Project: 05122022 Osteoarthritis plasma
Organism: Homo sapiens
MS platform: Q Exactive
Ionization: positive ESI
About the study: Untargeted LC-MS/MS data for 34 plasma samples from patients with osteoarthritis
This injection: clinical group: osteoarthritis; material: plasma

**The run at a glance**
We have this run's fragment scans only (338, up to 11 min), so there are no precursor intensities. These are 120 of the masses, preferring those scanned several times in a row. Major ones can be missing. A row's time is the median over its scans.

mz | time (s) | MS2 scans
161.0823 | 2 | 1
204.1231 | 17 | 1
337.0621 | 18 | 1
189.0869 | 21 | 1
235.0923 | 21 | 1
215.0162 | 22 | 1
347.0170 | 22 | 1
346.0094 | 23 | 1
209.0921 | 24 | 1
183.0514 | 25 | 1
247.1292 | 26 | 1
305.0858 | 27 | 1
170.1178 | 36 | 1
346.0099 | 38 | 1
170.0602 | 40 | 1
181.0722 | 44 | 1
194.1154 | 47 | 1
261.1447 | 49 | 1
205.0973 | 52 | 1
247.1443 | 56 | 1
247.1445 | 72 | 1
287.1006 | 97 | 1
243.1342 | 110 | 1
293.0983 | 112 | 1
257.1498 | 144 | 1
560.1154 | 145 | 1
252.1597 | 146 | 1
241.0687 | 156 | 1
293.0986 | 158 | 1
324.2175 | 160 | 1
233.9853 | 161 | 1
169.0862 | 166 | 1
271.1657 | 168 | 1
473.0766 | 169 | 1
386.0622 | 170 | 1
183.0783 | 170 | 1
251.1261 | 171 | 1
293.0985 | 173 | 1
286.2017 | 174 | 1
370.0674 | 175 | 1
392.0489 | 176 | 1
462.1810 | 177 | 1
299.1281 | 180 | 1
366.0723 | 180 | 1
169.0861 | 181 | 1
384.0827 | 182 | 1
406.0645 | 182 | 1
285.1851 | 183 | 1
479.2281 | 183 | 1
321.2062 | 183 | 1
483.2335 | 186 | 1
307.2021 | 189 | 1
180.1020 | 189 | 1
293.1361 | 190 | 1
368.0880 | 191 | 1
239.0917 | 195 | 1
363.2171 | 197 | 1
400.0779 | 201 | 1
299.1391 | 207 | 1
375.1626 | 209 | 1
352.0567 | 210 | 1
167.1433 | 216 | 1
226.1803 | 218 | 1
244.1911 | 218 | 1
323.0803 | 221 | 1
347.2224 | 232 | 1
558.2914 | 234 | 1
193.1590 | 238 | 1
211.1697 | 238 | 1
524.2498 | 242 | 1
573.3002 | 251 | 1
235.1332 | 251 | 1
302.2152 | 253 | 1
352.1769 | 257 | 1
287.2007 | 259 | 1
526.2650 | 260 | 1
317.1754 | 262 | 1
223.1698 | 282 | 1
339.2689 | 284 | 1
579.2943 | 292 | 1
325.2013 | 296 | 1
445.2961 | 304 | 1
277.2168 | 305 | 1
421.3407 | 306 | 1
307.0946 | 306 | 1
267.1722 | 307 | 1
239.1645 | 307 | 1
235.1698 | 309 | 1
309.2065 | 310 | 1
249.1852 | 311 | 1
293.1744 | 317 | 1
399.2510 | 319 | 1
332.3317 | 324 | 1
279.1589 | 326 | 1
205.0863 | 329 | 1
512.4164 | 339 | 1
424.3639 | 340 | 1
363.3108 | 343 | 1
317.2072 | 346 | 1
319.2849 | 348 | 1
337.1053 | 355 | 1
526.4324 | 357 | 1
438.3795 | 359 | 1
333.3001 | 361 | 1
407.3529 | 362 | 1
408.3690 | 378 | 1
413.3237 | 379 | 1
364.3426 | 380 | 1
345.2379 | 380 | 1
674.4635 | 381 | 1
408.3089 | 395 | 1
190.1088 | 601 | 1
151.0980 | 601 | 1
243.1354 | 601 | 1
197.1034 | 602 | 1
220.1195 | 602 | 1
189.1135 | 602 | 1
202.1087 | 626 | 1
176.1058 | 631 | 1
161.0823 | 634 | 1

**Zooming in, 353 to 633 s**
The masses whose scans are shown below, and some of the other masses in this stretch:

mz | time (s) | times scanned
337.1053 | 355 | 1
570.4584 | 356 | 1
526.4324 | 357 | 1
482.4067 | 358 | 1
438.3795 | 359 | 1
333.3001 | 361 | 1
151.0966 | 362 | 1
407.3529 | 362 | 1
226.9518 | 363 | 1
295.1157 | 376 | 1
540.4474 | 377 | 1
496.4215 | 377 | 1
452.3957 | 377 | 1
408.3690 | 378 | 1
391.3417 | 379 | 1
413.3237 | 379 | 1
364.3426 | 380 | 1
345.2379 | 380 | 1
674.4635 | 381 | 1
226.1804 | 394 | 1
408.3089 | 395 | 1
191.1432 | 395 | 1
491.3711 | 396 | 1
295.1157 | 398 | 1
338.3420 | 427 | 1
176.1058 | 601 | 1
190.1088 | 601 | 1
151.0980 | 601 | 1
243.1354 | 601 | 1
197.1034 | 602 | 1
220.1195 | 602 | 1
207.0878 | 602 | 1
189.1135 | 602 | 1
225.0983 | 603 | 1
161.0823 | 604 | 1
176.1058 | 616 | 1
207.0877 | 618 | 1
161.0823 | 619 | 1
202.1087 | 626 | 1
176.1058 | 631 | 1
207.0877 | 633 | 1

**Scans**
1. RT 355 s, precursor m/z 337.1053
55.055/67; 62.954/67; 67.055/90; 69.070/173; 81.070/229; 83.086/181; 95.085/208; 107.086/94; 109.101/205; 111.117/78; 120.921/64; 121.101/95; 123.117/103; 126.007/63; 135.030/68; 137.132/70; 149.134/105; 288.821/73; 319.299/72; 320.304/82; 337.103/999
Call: Tentative composition C18H18NaO5+. (p = 0.71).
Assigned peaks:
m/z 337.103 precursor
m/z 121.101 C9H13+
m/z 109.101 C8H13+
m/z 107.086 C8H11+
m/z 95.085 C7H11+
m/z 83.086 C6H11+
m/z 81.070 C6H9+
m/z 69.070 C5H9+
m/z 67.055 C5H7+
m/z 55.055 C4H7+

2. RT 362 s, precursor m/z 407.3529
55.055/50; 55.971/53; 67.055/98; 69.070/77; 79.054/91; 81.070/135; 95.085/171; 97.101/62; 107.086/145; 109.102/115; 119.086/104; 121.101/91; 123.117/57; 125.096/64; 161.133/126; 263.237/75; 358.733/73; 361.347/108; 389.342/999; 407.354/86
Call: Ion formula C26H47O3+; adduct and structure open. (p = 0.99).
Assigned peaks:
m/z 407.354 precursor
m/z 389.342 C26H45O2+
m/z 361.347 C25H45O+
m/z 263.237 C18H31O+
m/z 161.133 C12H17+
m/z 125.096 C8H13O+
m/z 123.117 C9H15+
m/z 121.101 C9H13+
m/z 119.086 C9H11+
m/z 109.102 C8H13+
m/z 107.086 C8H11+
m/z 97.101 C7H13+
m/z 95.085 C7H11+
m/z 81.070 C6H9+
m/z 79.054 C6H7+
m/z 69.070 C5H9+
m/z 67.055 C5H7+
m/z 55.055 C4H7+

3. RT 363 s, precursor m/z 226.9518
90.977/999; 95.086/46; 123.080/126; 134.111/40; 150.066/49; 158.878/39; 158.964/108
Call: Likely salt cluster ion. (p = 0.80)

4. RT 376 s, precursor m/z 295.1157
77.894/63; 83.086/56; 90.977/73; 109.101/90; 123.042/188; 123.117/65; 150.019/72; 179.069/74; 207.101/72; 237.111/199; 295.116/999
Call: Tentative composition C13H20NaO6+. (p = 0.72).
Ranked candidates for C13H20O6 [M+Na]+:
0.06 CC(C)CC1OC(=O)COC(=O)C(C(C)C)OC1=O (in silico)
0.03 CC1OC(=O)C(C(C)C)OC(=O)C(C(C)C)OC1=O (in silico)
0.03 CC(C)CC1OC(=O)C(C(C)C)OC(=O)COC1=O (in silico)
0.88 other
Assigned peaks:
m/z 295.116 precursor
m/z 237.111 C11H18NaO4+
m/z 207.101 C12H15O3+
m/z 179.069 C8H12NaO3+
m/z 123.117 C9H15+
m/z 123.042 C5H8NaO2+
m/z 109.101 C8H13+
m/z 83.086 C6H11+

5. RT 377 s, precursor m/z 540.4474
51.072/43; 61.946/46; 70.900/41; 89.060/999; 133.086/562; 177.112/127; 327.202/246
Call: Tentatively CCCCCCCCCCCCCCOCCOCCOCCOCCOCCOCCOCCO or a related isomer (C28H58O8, [M+NH4]+). (p = 0.60). Likely class: Organooxygen compounds.
Assigned peaks:
m/z 327.202 C14H31O8+

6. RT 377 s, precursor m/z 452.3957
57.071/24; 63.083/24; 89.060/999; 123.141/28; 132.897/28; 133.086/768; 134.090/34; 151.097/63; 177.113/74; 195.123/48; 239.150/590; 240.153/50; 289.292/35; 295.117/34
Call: Likely CCCCCCCCCCCCCCOCCOCCOCCOCCOCCO or a close isomer (C24H50O6, [M+NH4]+). (p = 0.74). Likely class: Organooxygen compounds.
Assigned peaks:
m/z 239.150 C10H23O6+
m/z 195.123 C8H19O5+
m/z 151.097 C6H15O4+

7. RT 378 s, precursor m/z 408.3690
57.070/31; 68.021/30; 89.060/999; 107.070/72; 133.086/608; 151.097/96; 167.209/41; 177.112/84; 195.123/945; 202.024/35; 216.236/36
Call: Tentatively 2-[2-[2-(2-tetradecoxyethoxy)ethoxy]ethoxy]ethanol, CCCCCCCCCCCCCCOCCOCCOCCOCCO or a related isomer (C22H46O5, [M+NH4]+). (p = 0.64). Likely class: Organooxygen compounds.
Assigned peaks:
m/z 195.123 C8H19O5+
m/z 151.097 C6H15O4+
m/z 107.070 C4H11O3+

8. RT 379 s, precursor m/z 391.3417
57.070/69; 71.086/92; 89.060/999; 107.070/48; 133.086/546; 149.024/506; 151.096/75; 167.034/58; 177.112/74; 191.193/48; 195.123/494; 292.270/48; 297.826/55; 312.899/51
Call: Comes out with scan 7, and the two masses fit one molecule, C22H46O5, as [M+NH4]+ there and [M+H]+ here. Likely 2-[2-[2-(2-tetradecoxyethoxy)ethoxy]ethoxy]ethanol, CCCCCCCCCCCCCCOCCOCCOCCOCCO or a close isomer (C22H46O5, [M+H]+). (p = 0.70).
Assigned peaks:
m/z 195.123 C8H19O5+
m/z 151.096 C6H15O4+
m/z 107.070 C4H11O3+
m/z 71.086 C5H11+
m/z 57.070 C4H9+

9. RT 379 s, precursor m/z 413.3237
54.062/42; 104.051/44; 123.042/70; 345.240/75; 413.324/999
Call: Comes out with scan 8, and the two masses fit one molecule, C22H46O5, as [M+H]+ there and [M+Na]+ here. The ion is then C22H46NaO5+.

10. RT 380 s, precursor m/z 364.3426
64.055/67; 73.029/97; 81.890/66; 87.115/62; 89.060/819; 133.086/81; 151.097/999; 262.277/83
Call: Tentatively 2-[2-(2-tetradecoxyethoxy)ethoxy]ethanol, CCCCCCCCCCCCCCOCCOCCOCCO or a related isomer (C20H42O4, [M+NH4]+). (p = 0.50). Likely class: Organooxygen compounds.
Assigned peaks:
m/z 151.097 C6H15O4+
m/z 73.029 C3H5O2+

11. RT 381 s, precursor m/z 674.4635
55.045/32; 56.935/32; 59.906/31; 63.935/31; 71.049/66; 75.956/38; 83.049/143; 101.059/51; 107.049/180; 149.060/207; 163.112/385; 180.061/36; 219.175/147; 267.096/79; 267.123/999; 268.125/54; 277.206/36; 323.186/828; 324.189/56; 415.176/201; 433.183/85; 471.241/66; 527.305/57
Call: Likely CC(C)(C)c1cc(CCC(=O)OCC(CO)(CO)COC(=O)CCc2cc(C(C)(C)C)c(O)c(C(C)(C)C)c2)cc(C(C)(C)C)c1O (C39H60O8, [M+NH4]+). (p = 0.75). Likely class: Benzene and substituted derivatives.
Ranked candidates for C39H60O8 [M+NH4]+:
0.75 CC(C)(C)c1cc(CCC(=O)OCC(CO)(CO)COC(=O)CCc2cc(C(C)(C)C)c(O)c(C(C)(C)C)c2)cc(C(C)(C)C)c1O
0.25 other
Assigned peaks:
m/z 323.186 C18H27O5+
m/z 267.123 C14H19O5+
m/z 219.175 C15H23O+ from *Cc1cc(C(C)(C)C)c(O)c(C(C)(C)C)c1
m/z 163.112 C11H15O+
m/z 149.060 C9H9O2+
m/z 107.049 C7H7O+ hydroxybenzyl
m/z 101.059 C5H9O2+
m/z 83.049 C5H7O+
m/z 71.049 C4H7O+

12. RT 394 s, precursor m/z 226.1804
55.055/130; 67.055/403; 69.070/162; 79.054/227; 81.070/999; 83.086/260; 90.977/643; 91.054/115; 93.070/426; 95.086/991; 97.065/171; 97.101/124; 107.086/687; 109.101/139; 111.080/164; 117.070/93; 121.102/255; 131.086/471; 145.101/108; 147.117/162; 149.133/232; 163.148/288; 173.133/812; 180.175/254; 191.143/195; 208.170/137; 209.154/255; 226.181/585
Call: Ion formula C13H24NO2+; adduct and structure open. (p = 1.00).
Assigned peaks:
m/z 226.181 precursor
m/z 209.154 C13H21O2+
m/z 208.170 C13H22NO+
m/z 191.143 C13H19O+
m/z 180.175 C12H22N+
m/z 173.133 C13H17+
m/z 163.148 C12H19+
m/z 149.133 C11H17+
m/z 147.117 C11H15+
m/z 145.101 C11H13+
m/z 131.086 C10H11+
m/z 121.102 C9H13+
m/z 117.070 C9H9+
m/z 111.080 C7H11O+
m/z 109.101 C8H13+
m/z 107.086 C8H11+
m/z 97.101 C7H13+
m/z 97.065 C6H9O+
m/z 95.086 C7H11+
m/z 93.070 C7H9+
m/z 91.054 C7H7+
m/z 83.086 C6H11+
m/z 81.070 C6H9+
m/z 79.054 C6H7+
m/z 69.070 C5H9+
m/z 67.055 C5H7+
m/z 55.055 C4H7+

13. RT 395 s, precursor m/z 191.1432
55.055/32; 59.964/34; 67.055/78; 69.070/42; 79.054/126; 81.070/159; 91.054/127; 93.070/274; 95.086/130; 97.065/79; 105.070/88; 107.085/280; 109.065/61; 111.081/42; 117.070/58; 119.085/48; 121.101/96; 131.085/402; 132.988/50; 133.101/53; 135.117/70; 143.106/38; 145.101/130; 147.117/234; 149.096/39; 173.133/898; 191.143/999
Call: Ion formula C13H19O+; adduct and structure open. (p = 1.00).
Assigned peaks:
m/z 191.143 precursor
m/z 173.133 C13H17+
m/z 149.096 C10H13O+
m/z 147.117 C11H15+
m/z 145.101 C11H13+
m/z 135.117 C10H15+
m/z 133.101 C10H13+
m/z 131.085 C10H11+
m/z 121.101 C9H13+
m/z 119.085 C9H11+
m/z 117.070 C9H9+
m/z 111.081 C7H11O+
m/z 109.065 C7H9O+
m/z 107.085 C8H11+
m/z 105.070 C8H9+
m/z 97.065 C6H9O+
m/z 95.086 C7H11+
m/z 93.070 C7H9+
m/z 91.054 C7H7+
m/z 81.070 C6H9+
m/z 79.054 C6H7+
m/z 69.070 C5H9+
m/z 67.055 C5H7+

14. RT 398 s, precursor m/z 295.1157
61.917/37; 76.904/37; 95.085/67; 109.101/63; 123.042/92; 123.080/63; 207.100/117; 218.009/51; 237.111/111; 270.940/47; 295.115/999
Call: Tentative composition C13H20NaO6+. (p = 0.85).
Assigned peaks:
m/z 295.115 precursor
m/z 237.111 C13H17O4+
m/z 207.100 C10H16NaO3+
m/z 123.080 C8H11O+
m/z 123.042 C5H8NaO2+
m/z 109.101 C8H13+
m/z 95.085 C7H11+

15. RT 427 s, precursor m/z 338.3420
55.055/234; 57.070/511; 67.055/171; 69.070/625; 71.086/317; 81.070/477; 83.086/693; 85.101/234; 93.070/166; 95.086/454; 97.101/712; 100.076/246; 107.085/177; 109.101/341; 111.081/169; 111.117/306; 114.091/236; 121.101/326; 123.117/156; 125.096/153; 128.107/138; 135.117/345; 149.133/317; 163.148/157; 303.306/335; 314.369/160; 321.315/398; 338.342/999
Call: Likely formula C22H43NO ([M+H]+, ion C22H44NO+). (p = 0.95). Likely class: Fatty Acyls.
Assigned peaks:
m/z 338.342 precursor
m/z 321.315 C22H41O+
m/z 303.306 C22H39+
m/z 163.148 C12H19+
m/z 149.133 C11H17+
m/z 135.117 C10H15+
m/z 128.107 C7H14NO+
m/z 125.096 C8H13O+
m/z 123.117 C9H15+
m/z 121.101 C9H13+
m/z 114.091 C6H12NO+
m/z 111.117 C8H15+
m/z 111.081 C7H11O+
m/z 109.101 C8H13+
m/z 107.085 C8H11+
m/z 100.076 C5H10NO+
m/z 97.101 C7H13+
m/z 95.086 C7H11+
m/z 93.070 C7H9+
m/z 85.101 C6H13+
m/z 83.086 C6H11+
m/z 81.070 C6H9+
m/z 71.086 C5H11+
m/z 69.070 C5H9+
m/z 67.055 C5H7+
m/z 57.070 C4H9+
m/z 55.055 C4H7+

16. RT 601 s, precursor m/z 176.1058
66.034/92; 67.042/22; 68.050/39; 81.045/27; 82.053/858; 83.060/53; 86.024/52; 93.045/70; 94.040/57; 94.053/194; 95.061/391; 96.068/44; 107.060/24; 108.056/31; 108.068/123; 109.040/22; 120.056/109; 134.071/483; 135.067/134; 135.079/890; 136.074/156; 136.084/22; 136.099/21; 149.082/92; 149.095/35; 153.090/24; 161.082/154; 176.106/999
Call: Fragments with one fitting formula: 161.082 C8H9N4+, 149.082 C7H9N4+, 135.067 C6H7N4+, 134.071 C7H8N3+, 120.056 C6H6N3+, 66.034 C4H4N+.

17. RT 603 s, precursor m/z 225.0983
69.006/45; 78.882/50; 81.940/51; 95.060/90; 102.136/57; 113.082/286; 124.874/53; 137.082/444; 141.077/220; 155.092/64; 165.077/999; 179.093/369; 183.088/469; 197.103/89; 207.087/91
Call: Likely formula C9H12N4O3 ([M+H]+, ion C9H13N4O3+). (p = 0.83).
Assigned peaks:
m/z 207.087 C9H11N4O2+
m/z 197.103 C8H13N4O2+
m/z 183.088 C7H11N4O2+
m/z 179.093 C8H11N4O+
m/z 165.077 C7H9N4O+
m/z 155.092 C6H11N4O+
m/z 141.077 C5H9N4O+
m/z 137.082 C6H9N4+
m/z 113.082 C4H9N4+
m/z 95.060 C5H7N2+

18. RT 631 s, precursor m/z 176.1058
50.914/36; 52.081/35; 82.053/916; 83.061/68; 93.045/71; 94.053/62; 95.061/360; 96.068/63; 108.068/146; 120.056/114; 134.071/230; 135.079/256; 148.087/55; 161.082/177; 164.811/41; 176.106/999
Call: Fragments with one fitting formula: 161.082 C8H9N4+, 148.087 C8H10N3+, 120.056 C6H6N3+.

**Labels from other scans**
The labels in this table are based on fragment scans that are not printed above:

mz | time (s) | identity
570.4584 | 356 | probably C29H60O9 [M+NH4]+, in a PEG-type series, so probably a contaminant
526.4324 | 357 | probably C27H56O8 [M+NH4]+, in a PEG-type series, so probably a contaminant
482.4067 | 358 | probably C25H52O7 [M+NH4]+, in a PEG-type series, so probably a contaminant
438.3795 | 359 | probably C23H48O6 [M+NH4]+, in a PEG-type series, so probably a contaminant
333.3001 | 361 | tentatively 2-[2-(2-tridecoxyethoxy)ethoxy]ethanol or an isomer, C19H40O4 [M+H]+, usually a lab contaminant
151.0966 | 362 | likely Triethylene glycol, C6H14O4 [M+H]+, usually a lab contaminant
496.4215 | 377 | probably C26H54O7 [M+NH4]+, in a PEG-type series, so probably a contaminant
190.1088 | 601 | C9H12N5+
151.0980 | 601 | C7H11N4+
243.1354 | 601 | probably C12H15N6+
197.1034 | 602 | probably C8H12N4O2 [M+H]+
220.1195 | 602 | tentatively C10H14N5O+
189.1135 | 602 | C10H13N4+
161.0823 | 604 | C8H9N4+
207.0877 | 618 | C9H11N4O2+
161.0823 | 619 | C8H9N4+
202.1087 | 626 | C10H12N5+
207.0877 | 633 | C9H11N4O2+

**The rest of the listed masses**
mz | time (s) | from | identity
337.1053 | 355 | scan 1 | tentatively C18H18NaO5+
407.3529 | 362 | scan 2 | C26H47O3+
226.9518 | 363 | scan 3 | probably a salt cluster ion
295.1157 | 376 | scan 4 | tentatively C13H20NaO6+
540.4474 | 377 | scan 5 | tentatively CCCCCCCCCCCCCCOCCOCCOCCOCCOCCOCCOCCO or an isomer, C28H58O8 [M+NH4]+, usually a lab contaminant
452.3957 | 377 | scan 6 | likely CCCCCCCCCCCCCCOCCOCCOCCOCCOCCO or an isomer, C24H50O6 [M+NH4]+, usually a lab contaminant
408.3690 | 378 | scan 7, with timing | probably [M+NH4]+ of the molecule that gives 391.3417 (C22H46O5), usually a lab contaminant
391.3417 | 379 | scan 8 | likely 2-[2-[2-(2-tetradecoxyethoxy)ethoxy]ethoxy]ethanol or an isomer, C22H46O5 [M+H]+, usually a lab contaminant
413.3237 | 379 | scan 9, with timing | probably [M+Na]+ of the molecule that gives 391.3417 (C22H46O5), usually a lab contaminant
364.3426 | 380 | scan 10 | tentatively 2-[2-(2-tetradecoxyethoxy)ethoxy]ethanol or an isomer, C20H42O4 [M+NH4]+, usually a lab contaminant
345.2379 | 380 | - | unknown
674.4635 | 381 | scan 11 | likely CC(C)(C)c1cc(CCC(=O)OCC(CO)(CO)COC(=O)CCc2cc(C(C)(C)C)c(O)c(C(C)(C)C)c2)cc(C(C)(C)C)c1O, C39H60O8 [M+NH4]+, usually a lab contaminant
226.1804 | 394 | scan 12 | C13H24NO2+
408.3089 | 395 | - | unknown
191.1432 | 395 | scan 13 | C13H19O+
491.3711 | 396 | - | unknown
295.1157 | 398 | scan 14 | tentatively C13H20NaO6+
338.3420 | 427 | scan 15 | probably C22H43NO [M+H]+
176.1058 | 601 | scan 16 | unknown
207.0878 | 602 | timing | probably [M+H-H2O]+ of the molecule that gives 225.0983 (C9H12N4O3)
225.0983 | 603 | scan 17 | probably C9H12N4O3 [M+H]+
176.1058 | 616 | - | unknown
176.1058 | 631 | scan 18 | unknown

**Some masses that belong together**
- At 379 s, 3 masses probably come from one molecule, likely 2-[2-[2-(2-tetradecoxyethoxy)ethoxy]ethoxy]ethanol or an isomer (C22H46O5), usually a lab contaminant: 391.3417 [M+H]+, 413.3237 [M+Na]+ and 408.3690 [M+NH4]+.
- At 603 s, 2 masses probably come from one molecule, C9H12N4O3: 225.0983 [M+H]+ and 207.0878 [M+H-H2O]+.